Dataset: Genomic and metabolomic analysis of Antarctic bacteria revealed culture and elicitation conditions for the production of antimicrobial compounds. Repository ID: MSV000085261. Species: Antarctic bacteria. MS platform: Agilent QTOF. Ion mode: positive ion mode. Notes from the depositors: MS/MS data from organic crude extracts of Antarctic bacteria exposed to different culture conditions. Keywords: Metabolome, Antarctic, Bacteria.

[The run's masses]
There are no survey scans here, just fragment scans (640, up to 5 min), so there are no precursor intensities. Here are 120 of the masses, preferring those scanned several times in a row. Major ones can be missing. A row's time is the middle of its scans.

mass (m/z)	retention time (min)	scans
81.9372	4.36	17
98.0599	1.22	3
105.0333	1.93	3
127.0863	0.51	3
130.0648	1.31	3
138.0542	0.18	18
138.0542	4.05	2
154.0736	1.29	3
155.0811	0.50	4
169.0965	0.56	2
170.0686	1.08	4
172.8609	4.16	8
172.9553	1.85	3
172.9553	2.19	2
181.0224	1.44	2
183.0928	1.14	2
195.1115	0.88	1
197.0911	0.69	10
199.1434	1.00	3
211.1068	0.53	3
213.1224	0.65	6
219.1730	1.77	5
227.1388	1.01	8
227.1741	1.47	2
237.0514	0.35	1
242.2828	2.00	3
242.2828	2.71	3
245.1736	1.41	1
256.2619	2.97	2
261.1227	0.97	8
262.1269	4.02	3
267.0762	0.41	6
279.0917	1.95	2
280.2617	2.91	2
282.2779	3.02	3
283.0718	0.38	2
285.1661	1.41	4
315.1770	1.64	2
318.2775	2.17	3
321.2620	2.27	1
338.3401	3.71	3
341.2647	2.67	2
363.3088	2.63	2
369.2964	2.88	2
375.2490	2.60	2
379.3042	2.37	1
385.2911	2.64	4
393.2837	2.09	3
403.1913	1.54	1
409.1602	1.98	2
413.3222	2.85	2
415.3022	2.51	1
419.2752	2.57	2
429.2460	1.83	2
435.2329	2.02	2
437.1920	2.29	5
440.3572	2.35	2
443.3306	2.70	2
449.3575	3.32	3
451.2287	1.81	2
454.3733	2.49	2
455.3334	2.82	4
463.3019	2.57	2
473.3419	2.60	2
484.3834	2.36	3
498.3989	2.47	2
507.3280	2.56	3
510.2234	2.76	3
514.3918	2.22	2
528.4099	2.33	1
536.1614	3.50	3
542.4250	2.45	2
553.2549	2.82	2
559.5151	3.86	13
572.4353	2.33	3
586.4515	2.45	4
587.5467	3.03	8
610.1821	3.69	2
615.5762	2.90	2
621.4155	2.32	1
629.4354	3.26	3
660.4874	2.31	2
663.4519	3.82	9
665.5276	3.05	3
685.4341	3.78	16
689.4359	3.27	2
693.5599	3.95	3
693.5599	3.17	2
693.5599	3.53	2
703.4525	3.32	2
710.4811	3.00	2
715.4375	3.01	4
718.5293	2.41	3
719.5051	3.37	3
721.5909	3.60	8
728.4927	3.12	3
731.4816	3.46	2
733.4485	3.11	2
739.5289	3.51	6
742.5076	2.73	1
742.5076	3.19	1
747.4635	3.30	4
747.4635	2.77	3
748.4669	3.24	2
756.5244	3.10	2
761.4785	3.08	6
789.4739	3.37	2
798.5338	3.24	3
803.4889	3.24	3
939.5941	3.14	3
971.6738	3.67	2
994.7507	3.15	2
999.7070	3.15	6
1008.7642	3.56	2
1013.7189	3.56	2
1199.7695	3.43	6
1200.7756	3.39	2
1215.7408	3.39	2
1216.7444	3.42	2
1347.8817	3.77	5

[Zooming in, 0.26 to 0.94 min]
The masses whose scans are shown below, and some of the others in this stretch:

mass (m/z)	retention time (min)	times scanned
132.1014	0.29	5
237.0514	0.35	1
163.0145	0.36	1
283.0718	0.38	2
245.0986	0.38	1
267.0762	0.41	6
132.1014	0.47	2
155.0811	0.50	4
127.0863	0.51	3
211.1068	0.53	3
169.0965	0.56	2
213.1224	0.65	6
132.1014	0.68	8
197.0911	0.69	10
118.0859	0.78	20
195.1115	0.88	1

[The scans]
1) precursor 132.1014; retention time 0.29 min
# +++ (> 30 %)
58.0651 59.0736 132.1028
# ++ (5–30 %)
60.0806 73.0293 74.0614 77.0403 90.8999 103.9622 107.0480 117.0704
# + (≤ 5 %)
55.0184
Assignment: Ion formula C6H14NO2+; adduct and structure open. (p = 1.00). Class: Organonitrogen compounds.
Assigned peaks: m/z 55.0184 C3H3O+ | m/z 58.0651 C3H8N+ (loss of C3H6O2) | m/z 60.0806 C3H10N+ (loss of C3H4O2) | m/z 73.0293 C3H5O2+ (loss of C3H9N) | m/z 74.0614 C3H8NO+ (loss of C3H6O) | m/z 132.1028 C6H14NO2+ (precursor)
Chance of each structure for C6H13NO2 [M+H]+: Beta-alanine betaine, C[N+](C)(C)CCC(=O)[O-]: 0.44 | something else: 0.56

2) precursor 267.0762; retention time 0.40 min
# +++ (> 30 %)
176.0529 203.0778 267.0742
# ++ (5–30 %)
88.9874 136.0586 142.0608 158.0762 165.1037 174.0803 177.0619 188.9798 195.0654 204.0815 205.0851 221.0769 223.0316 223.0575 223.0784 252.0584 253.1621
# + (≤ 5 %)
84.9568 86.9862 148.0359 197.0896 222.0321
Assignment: Tentative composition C10H16N2NaO3S+. This scan alone may not settle the call. (p = 0.69).
Assigned peaks: m/z 86.9862 CH4NaOS+ | m/z 142.0608 C8H9NNa+ | m/z 148.0359 C6H7NNaO2+ | m/z 176.0529 C10H10NS+ | m/z 177.0619 C7H10N2NaO2+ (loss of C3H6OS) | m/z 203.0778 C9H12N2NaO2+ (loss of CH4OS) | m/z 267.0742 C10H16N2NaO3S+ (precursor)
Chance of each structure for C10H16N2O3S [M+Na]+: Cyclo(L-Pro-OMet), C[S+]([O-])CCC1NC(=O)C2CCCN2C1=O: 0.26 | something else: 0.74

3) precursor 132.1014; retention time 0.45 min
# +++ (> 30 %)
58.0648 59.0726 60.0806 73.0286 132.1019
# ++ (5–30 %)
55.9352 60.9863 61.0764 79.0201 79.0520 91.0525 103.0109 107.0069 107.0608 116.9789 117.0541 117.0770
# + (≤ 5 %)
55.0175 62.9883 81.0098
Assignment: Ion formula C6H14NO2+; adduct and structure open. (p = 1.00). Class: Organonitrogen compounds.
Assigned peaks: m/z 55.0175 C3H3O+ | m/z 58.0648 C3H8N+ (loss of C3H6O2) | m/z 60.0806 C3H10N+ (loss of C3H4O2) | m/z 73.0286 C3H5O2+ (loss of C3H9N) | m/z 132.1019 C6H14NO2+ (precursor)
Chance of each structure for C6H13NO2 [M+H]+: Beta-alanine betaine, C[N+](C)(C)CCC(=O)[O-]: 0.43 | something else: 0.57

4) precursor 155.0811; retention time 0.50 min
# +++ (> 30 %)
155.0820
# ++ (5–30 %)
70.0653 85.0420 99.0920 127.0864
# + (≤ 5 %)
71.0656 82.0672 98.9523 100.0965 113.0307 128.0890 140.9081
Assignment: [M+H]+ of C7H10N2O2; probably Cyclo-prolylglycine, O=C1NCC(=O)N2CCCC12 or a near isomer. (p = 0.86). Class: Carboxylic acids and derivatives. This scan alone may not settle the call.
Assigned peaks: m/z 70.0653 C4H8N+ (loss of C3H3NO2) | m/z 99.0920 C5H11N2+ (loss of C2O2) | m/z 127.0864 C6H11N2O+ (loss of CO) | m/z 155.0820 C7H11N2O2+ (precursor)

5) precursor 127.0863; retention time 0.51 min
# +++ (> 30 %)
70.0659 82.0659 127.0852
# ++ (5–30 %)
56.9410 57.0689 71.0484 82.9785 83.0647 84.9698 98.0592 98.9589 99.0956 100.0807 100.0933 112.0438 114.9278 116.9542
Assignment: Ion formula C6H11N2O+; adduct and structure open. May be an in-source fragment. (p = 0.94).
Assigned peaks: m/z 57.0689 C4H9+ (loss of C2H2N2O) | m/z 70.0659 C4H8N+ (loss of C2H3NO) | m/z 71.0484 C4H7O+ (loss of C2H4N2) | m/z 82.0659 C5H8N+ (loss of CH3NO) | m/z 98.0592 C5H8NO+ (loss of CH3N) | m/z 127.0852 C6H11N2O+ (precursor)

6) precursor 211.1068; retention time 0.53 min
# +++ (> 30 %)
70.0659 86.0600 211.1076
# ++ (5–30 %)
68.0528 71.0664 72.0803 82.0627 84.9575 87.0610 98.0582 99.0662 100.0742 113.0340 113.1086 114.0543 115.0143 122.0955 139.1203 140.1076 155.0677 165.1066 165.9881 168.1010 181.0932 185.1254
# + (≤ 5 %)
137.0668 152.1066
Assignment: C10H15N2O3+; most likely C10H14N2O3 as [M+H]+. No structure assigned. (p = 0.83). Class: Carboxylic acids and derivatives.
Assigned peaks: m/z 70.0659 C4H8N+ | m/z 72.0803 C4H10N+ | m/z 86.0600 C4H8NO+ | m/z 98.0582 C5H8NO+ | m/z 100.0742 C5H10NO+ | m/z 113.0340 C4H5N2O2+ (loss of C6H10O) | m/z 114.0543 C5H8NO2+ (loss of C5H7NO) | m/z 115.0143 C3H3N2O3+ (loss of C7H12) | m/z 122.0955 C8H12N+ (loss of C2H3NO3) | m/z 140.1076 C8H14NO+ (loss of C2HNO2) | m/z 152.1066 C9H14NO+ (loss of CHNO2) | m/z 168.1010 C9H14NO2+ (loss of HNCO) | m/z 211.1076 C10H15N2O3+ (precursor)
Chance of each structure for C10H14N2O3 [M+H]+: Cyclic-Pro-hyp, O=C1C2CC(O)CN2C(=O)C2CCCN12: 0.38 | Pelopurin A, O=C1C2CCCN2C(=O)C2(O)CCCN12: 0.08 | something else: 0.54

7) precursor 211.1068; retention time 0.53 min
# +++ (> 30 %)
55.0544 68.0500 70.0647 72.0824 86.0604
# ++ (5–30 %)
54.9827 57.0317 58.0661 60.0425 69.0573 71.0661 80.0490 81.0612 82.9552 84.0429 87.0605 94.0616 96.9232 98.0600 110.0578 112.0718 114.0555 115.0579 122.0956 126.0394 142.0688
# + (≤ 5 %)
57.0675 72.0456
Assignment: C10H15N2O3+; most likely C10H14N2O3 as [M+H]+. No structure assigned. (p = 0.91). Class: Carboxylic acids and derivatives.
Assigned peaks: m/z 55.0544 C4H7+ | m/z 57.0317 C3H5O+ | m/z 58.0661 C3H8N+ | m/z 68.0500 C4H6N+ | m/z 70.0647 C4H8N+ | m/z 72.0456 C3H6NO+ | m/z 80.0490 C5H6N+ | m/z 84.0429 C4H6NO+ | m/z 86.0604 C4H8NO+ | m/z 98.0600 C5H8NO+ | m/z 114.0555 C5H8NO2+ (loss of C5H7NO) | m/z 122.0956 C8H12N+ (loss of C2H3NO3)
Chance of each structure for C10H14N2O3 [M+H]+: Cyclic-Pro-hyp, O=C1C2CC(O)CN2C(=O)C2CCCN12: 0.16 | O=C1C2C(O)CCN2C(=O)C2CCCN12 (in silico): 0.04 | something else: 0.80

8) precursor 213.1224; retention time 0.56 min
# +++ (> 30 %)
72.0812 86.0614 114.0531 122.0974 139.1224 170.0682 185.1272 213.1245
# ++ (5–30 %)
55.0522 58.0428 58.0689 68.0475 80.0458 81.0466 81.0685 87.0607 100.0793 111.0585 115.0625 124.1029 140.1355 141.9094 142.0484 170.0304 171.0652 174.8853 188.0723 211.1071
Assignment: C10H17N2O3+; most likely C10H16N2O3 as [M+H]+. No structure assigned. (p = 0.95). Class: Carboxylic acids and derivatives.
Assigned peaks: m/z 72.0812 C4H10N+ | m/z 81.0685 C6H9+ | m/z 86.0614 C4H8NO+ | m/z 114.0531 C5H8NO2+ (loss of C5H9NO) | m/z 122.0974 C8H12N+ (loss of C2H5NO3) | m/z 139.1224 C8H15N2+ (loss of C2H2O3) | m/z 142.0484 C6H8NO3+ (loss of C4H9N) | m/z 185.1272 C9H17N2O2+ (loss of CO) | m/z 213.1245 C10H17N2O3+ (precursor)
Chance of each structure for C10H16N2O3 [M+H]+: CC(C)C1NC(=O)C2CC(O)CN2C1=O: 0.48 | CC(C)C1NC(=O)C2C(O)CCN2C1=O: 0.06 | something else: 0.46

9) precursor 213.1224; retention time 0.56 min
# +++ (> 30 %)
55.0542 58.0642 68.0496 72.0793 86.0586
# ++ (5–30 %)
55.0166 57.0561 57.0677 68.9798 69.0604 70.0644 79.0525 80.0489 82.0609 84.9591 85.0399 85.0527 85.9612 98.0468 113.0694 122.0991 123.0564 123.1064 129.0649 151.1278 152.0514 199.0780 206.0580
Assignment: C10H17N2O3+; most likely C10H16N2O3 as [M+H]+. No structure assigned. (p = 0.97). Class: Carboxylic acids and derivatives.
Assigned peaks: m/z 55.0166 C3H3O+ | m/z 55.0542 C4H7+ | m/z 58.0642 C3H8N+ | m/z 68.0496 C4H6N+ | m/z 70.0644 C4H8N+ | m/z 72.0793 C4H10N+ | m/z 79.0525 C6H7+ | m/z 80.0489 C5H6N+ | m/z 85.0399 C3H5N2O+ | m/z 86.0586 C4H8NO+ | m/z 113.0694 C5H9N2O+ | m/z 123.0564 C6H7N2O+ (loss of C4H10O2) | m/z 129.0649 C5H9N2O2+ (loss of C5H8O)
Chance of each structure for C10H16N2O3 [M+H]+: CC(C)C1NC(=O)C2CC(O)CN2C1=O: 0.28 | CC(C)C1NC(=O)C2C(O)CCN2C1=O: 0.15 | CC(C)C1N=C(O)C2CCC(O)N2C1=O (in silico): 0.04 | something else: 0.53

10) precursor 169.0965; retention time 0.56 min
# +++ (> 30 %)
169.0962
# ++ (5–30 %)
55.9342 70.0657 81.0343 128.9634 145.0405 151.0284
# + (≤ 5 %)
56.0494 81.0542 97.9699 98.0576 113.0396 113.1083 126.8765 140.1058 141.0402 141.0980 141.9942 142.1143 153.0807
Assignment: Tentative composition C8H13N2O2+. This scan alone may not settle the call.

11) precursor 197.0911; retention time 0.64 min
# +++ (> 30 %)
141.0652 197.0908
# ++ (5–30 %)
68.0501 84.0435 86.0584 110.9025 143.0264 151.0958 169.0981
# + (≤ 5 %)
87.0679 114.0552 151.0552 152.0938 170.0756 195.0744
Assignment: Ion formula C9H13N2O3+; adduct and structure open. (p = 0.99).
Assigned peaks: m/z 68.0501 C4H6N+ | m/z 84.0435 C4H6NO+ | m/z 86.0584 C4H8NO+ | m/z 114.0552 C5H8NO2+ (loss of C4H5NO) | m/z 141.0652 C6H9N2O2+ (loss of C3H4O) | m/z 169.0981 C8H13N2O2+ (loss of CO) | m/z 197.0908 C9H13N2O3+ (precursor)
Chance of each structure: CC=C1NC(=O)C2CC(O)CN2C1=O as [M+H]+ (in silico): 0.11 | O=C1NC(CCO)C(=O)N2CC(O)CC12 as [M+H-H2O]+: 0.05 | something else: 0.84

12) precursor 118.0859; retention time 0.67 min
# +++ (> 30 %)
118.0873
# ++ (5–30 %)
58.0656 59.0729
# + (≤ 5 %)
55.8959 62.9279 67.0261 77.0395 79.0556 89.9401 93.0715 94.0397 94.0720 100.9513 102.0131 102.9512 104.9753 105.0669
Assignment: Ion formula C5H12NO2+; adduct and structure open. (p = 0.98).
Assigned peaks: m/z 58.0656 C3H8N+ (loss of C2H4O2) | m/z 118.0873 C5H12NO2+ (precursor)

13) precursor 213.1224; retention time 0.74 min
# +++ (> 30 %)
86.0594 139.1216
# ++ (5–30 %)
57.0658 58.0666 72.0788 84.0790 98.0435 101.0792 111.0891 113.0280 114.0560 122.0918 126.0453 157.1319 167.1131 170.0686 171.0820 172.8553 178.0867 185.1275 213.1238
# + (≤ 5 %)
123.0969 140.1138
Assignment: C10H17N2O3+; most likely C10H16N2O3 as [M+H]+. No structure assigned. (p = 0.95). Class: Carboxylic acids and derivatives.
Assigned peaks: m/z 84.0790 C5H10N+ | m/z 86.0594 C4H8NO+ | m/z 114.0560 C5H8NO2+ (loss of C5H9NO) | m/z 139.1216 C8H15N2+ (loss of C2H2O3) | m/z 157.1319 C8H17N2O+ (loss of C2O2) | m/z 178.0867 C10H12NO2+ (loss of H2O + NH3) | m/z 185.1275 C9H17N2O2+ (loss of CO) | m/z 213.1238 C10H17N2O3+ (precursor)
Chance of each structure for C10H16N2O3 [M+H]+: CC(C)C1NC(=O)C2CC(O)CN2C1=O: 0.48 | CC(C)C1NC(=O)C2C(O)CCN2C1=O: 0.06 | something else: 0.46

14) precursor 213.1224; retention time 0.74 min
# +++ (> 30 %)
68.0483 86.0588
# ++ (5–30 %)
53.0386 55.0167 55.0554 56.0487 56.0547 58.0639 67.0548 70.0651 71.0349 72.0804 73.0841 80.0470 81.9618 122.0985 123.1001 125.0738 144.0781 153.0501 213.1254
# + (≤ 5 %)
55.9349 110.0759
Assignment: C10H17N2O3+; most likely C10H16N2O3 as [M+H]+. No structure assigned. (p = 0.93). Class: Carboxylic acids and derivatives.
Assigned peaks: m/z 53.0386 C4H5+ | m/z 55.0167 C3H3O+ | m/z 55.0554 C4H7+ | m/z 56.0487 C3H6N+ | m/z 58.0639 C3H8N+ | m/z 67.0548 C5H7+ | m/z 68.0483 C4H6N+ | m/z 70.0651 C4H8N+ | m/z 72.0804 C4H10N+ | m/z 86.0588 C4H8NO+
Chance of each structure for C10H16N2O3 [M+H]+: CC(C)C1NC(=O)C2CC(O)CN2C1=O: 0.49 | CC(C)C1NC(=O)C2C(O)CCN2C1=O: 0.10 | something else: 0.41

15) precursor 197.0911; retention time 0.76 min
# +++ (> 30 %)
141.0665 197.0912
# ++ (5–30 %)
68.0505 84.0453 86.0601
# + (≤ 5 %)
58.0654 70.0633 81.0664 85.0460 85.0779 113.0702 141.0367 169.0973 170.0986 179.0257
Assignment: Ion formula C9H13N2O3+; adduct and structure open. (p = 0.99).
Assigned peaks: m/z 58.0654 C3H8N+ | m/z 68.0505 C4H6N+ | m/z 70.0633 C4H8N+ | m/z 84.0453 C4H6NO+ | m/z 86.0601 C4H8NO+ | m/z 113.0702 C5H9N2O+ (loss of C4H4O2) | m/z 141.0665 C6H9N2O2+ (loss of C3H4O) | m/z 169.0973 C8H13N2O2+ (loss of CO) | m/z 197.0912 C9H13N2O3+ (precursor)
Chance of each structure: CC=C1NC(=O)C2CC(O)CN2C1=O as [M+H]+ (in silico): 0.11 | O=C1NC(CCO)C(=O)N2CC(O)CC12 as [M+H-H2O]+: 0.05 | something else: 0.84

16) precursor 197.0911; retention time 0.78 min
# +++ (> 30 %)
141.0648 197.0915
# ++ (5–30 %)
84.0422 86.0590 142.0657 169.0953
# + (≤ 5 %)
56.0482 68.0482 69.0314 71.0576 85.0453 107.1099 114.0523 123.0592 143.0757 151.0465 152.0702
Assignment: Ion formula C9H13N2O3+; adduct and structure open. (p = 0.99).
Assigned peaks: m/z 56.0482 C3H6N+ | m/z 68.0482 C4H6N+ | m/z 86.0590 C4H8NO+ | m/z 141.0648 C6H9N2O2+ (loss of C3H4O) | m/z 152.0702 C8H10NO2+ (loss of CH3NO) | m/z 169.0953 C8H13N2O2+ (loss of CO) | m/z 197.0915 C9H13N2O3+ (precursor)
Chance of each structure: CC=C1NC(=O)C2CC(O)CN2C1=O as [M+H]+ (in silico): 0.11 | O=C1NC(CCO)C(=O)N2CC(O)CC12 as [M+H-H2O]+: 0.05 | something else: 0.84

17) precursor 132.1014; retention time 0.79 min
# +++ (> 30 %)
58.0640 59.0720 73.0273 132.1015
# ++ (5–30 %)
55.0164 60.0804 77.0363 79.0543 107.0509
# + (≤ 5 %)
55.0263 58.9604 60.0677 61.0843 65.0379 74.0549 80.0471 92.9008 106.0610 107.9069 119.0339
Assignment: C6H14NO2+; most likely C6H13NO2 as [M+H]+. No structure assigned. (p = 0.88).
Assigned peaks: m/z 55.0164 C3H3O+ | m/z 58.0640 C3H8N+ (loss of C3H6O2) | m/z 60.0804 C3H10N+ (loss of C3H4O2) | m/z 65.0379 C5H5+ | m/z 73.0273 C3H5O2+ (loss of C3H9N) | m/z 79.0543 C6H7+ (loss of 2 H2O + NH3) | m/z 132.1015 C6H14NO2+ (precursor)
Chance of each structure for C6H13NO2 [M+H]+: Beta-alanine betaine, C[N+](C)(C)CCC(=O)[O-]: 0.54 | something else: 0.46

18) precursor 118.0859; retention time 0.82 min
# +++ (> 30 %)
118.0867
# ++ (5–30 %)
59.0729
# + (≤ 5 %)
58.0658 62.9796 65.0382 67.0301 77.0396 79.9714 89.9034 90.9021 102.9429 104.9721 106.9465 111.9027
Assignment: Ion formula C5H12NO2+; adduct and structure open. (p = 0.94).
Assigned peaks: m/z 58.0658 C3H8N+ (loss of C2H4O2) | m/z 65.0382 C5H5+ (loss of 2 H2O + NH3) | m/z 118.0867 C5H12NO2+ (precursor)

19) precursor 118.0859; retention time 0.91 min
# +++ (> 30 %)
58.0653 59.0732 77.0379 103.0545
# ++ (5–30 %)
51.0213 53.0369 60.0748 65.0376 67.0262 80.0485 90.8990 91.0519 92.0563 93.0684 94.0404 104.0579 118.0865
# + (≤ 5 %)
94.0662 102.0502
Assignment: Ion formula C5H12NO2+; adduct and structure open. (p = 0.96).
Assigned peaks: m/z 51.0213 C4H3+ | m/z 53.0369 C4H5+ | m/z 58.0653 C3H8N+ (loss of C2H4O2) | m/z 65.0376 C5H5+ (loss of 2 H2O + NH3) | m/z 118.0865 C5H12NO2+ (precursor)

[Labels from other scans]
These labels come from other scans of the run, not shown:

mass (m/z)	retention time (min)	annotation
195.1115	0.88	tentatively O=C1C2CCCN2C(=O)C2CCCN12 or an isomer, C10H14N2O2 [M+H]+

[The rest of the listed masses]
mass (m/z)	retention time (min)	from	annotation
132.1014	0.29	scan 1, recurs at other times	C6H14NO2+ (perhaps background, or a peak's tail)
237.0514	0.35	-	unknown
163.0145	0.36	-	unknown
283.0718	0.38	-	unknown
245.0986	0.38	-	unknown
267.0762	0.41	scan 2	tentatively C10H16N2NaO3S+
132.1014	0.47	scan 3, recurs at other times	C6H14NO2+ (perhaps background, or a peak's tail)
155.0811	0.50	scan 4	likely Cyclo-prolylglycine or an isomer, C7H10N2O2 [M+H]+
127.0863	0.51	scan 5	C6H11N2O+
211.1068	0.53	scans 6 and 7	probably C10H14N2O3 [M+H]+
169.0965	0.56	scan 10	tentatively C8H13N2O2+
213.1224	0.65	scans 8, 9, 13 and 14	probably C10H16N2O3 [M+H]+
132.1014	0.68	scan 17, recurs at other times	probably C6H13NO2 [M+H]+ (perhaps background, or a peak's tail)
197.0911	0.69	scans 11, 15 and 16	C9H13N2O3+
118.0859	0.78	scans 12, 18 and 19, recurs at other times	C5H12NO2+ (perhaps background, or a peak's tail)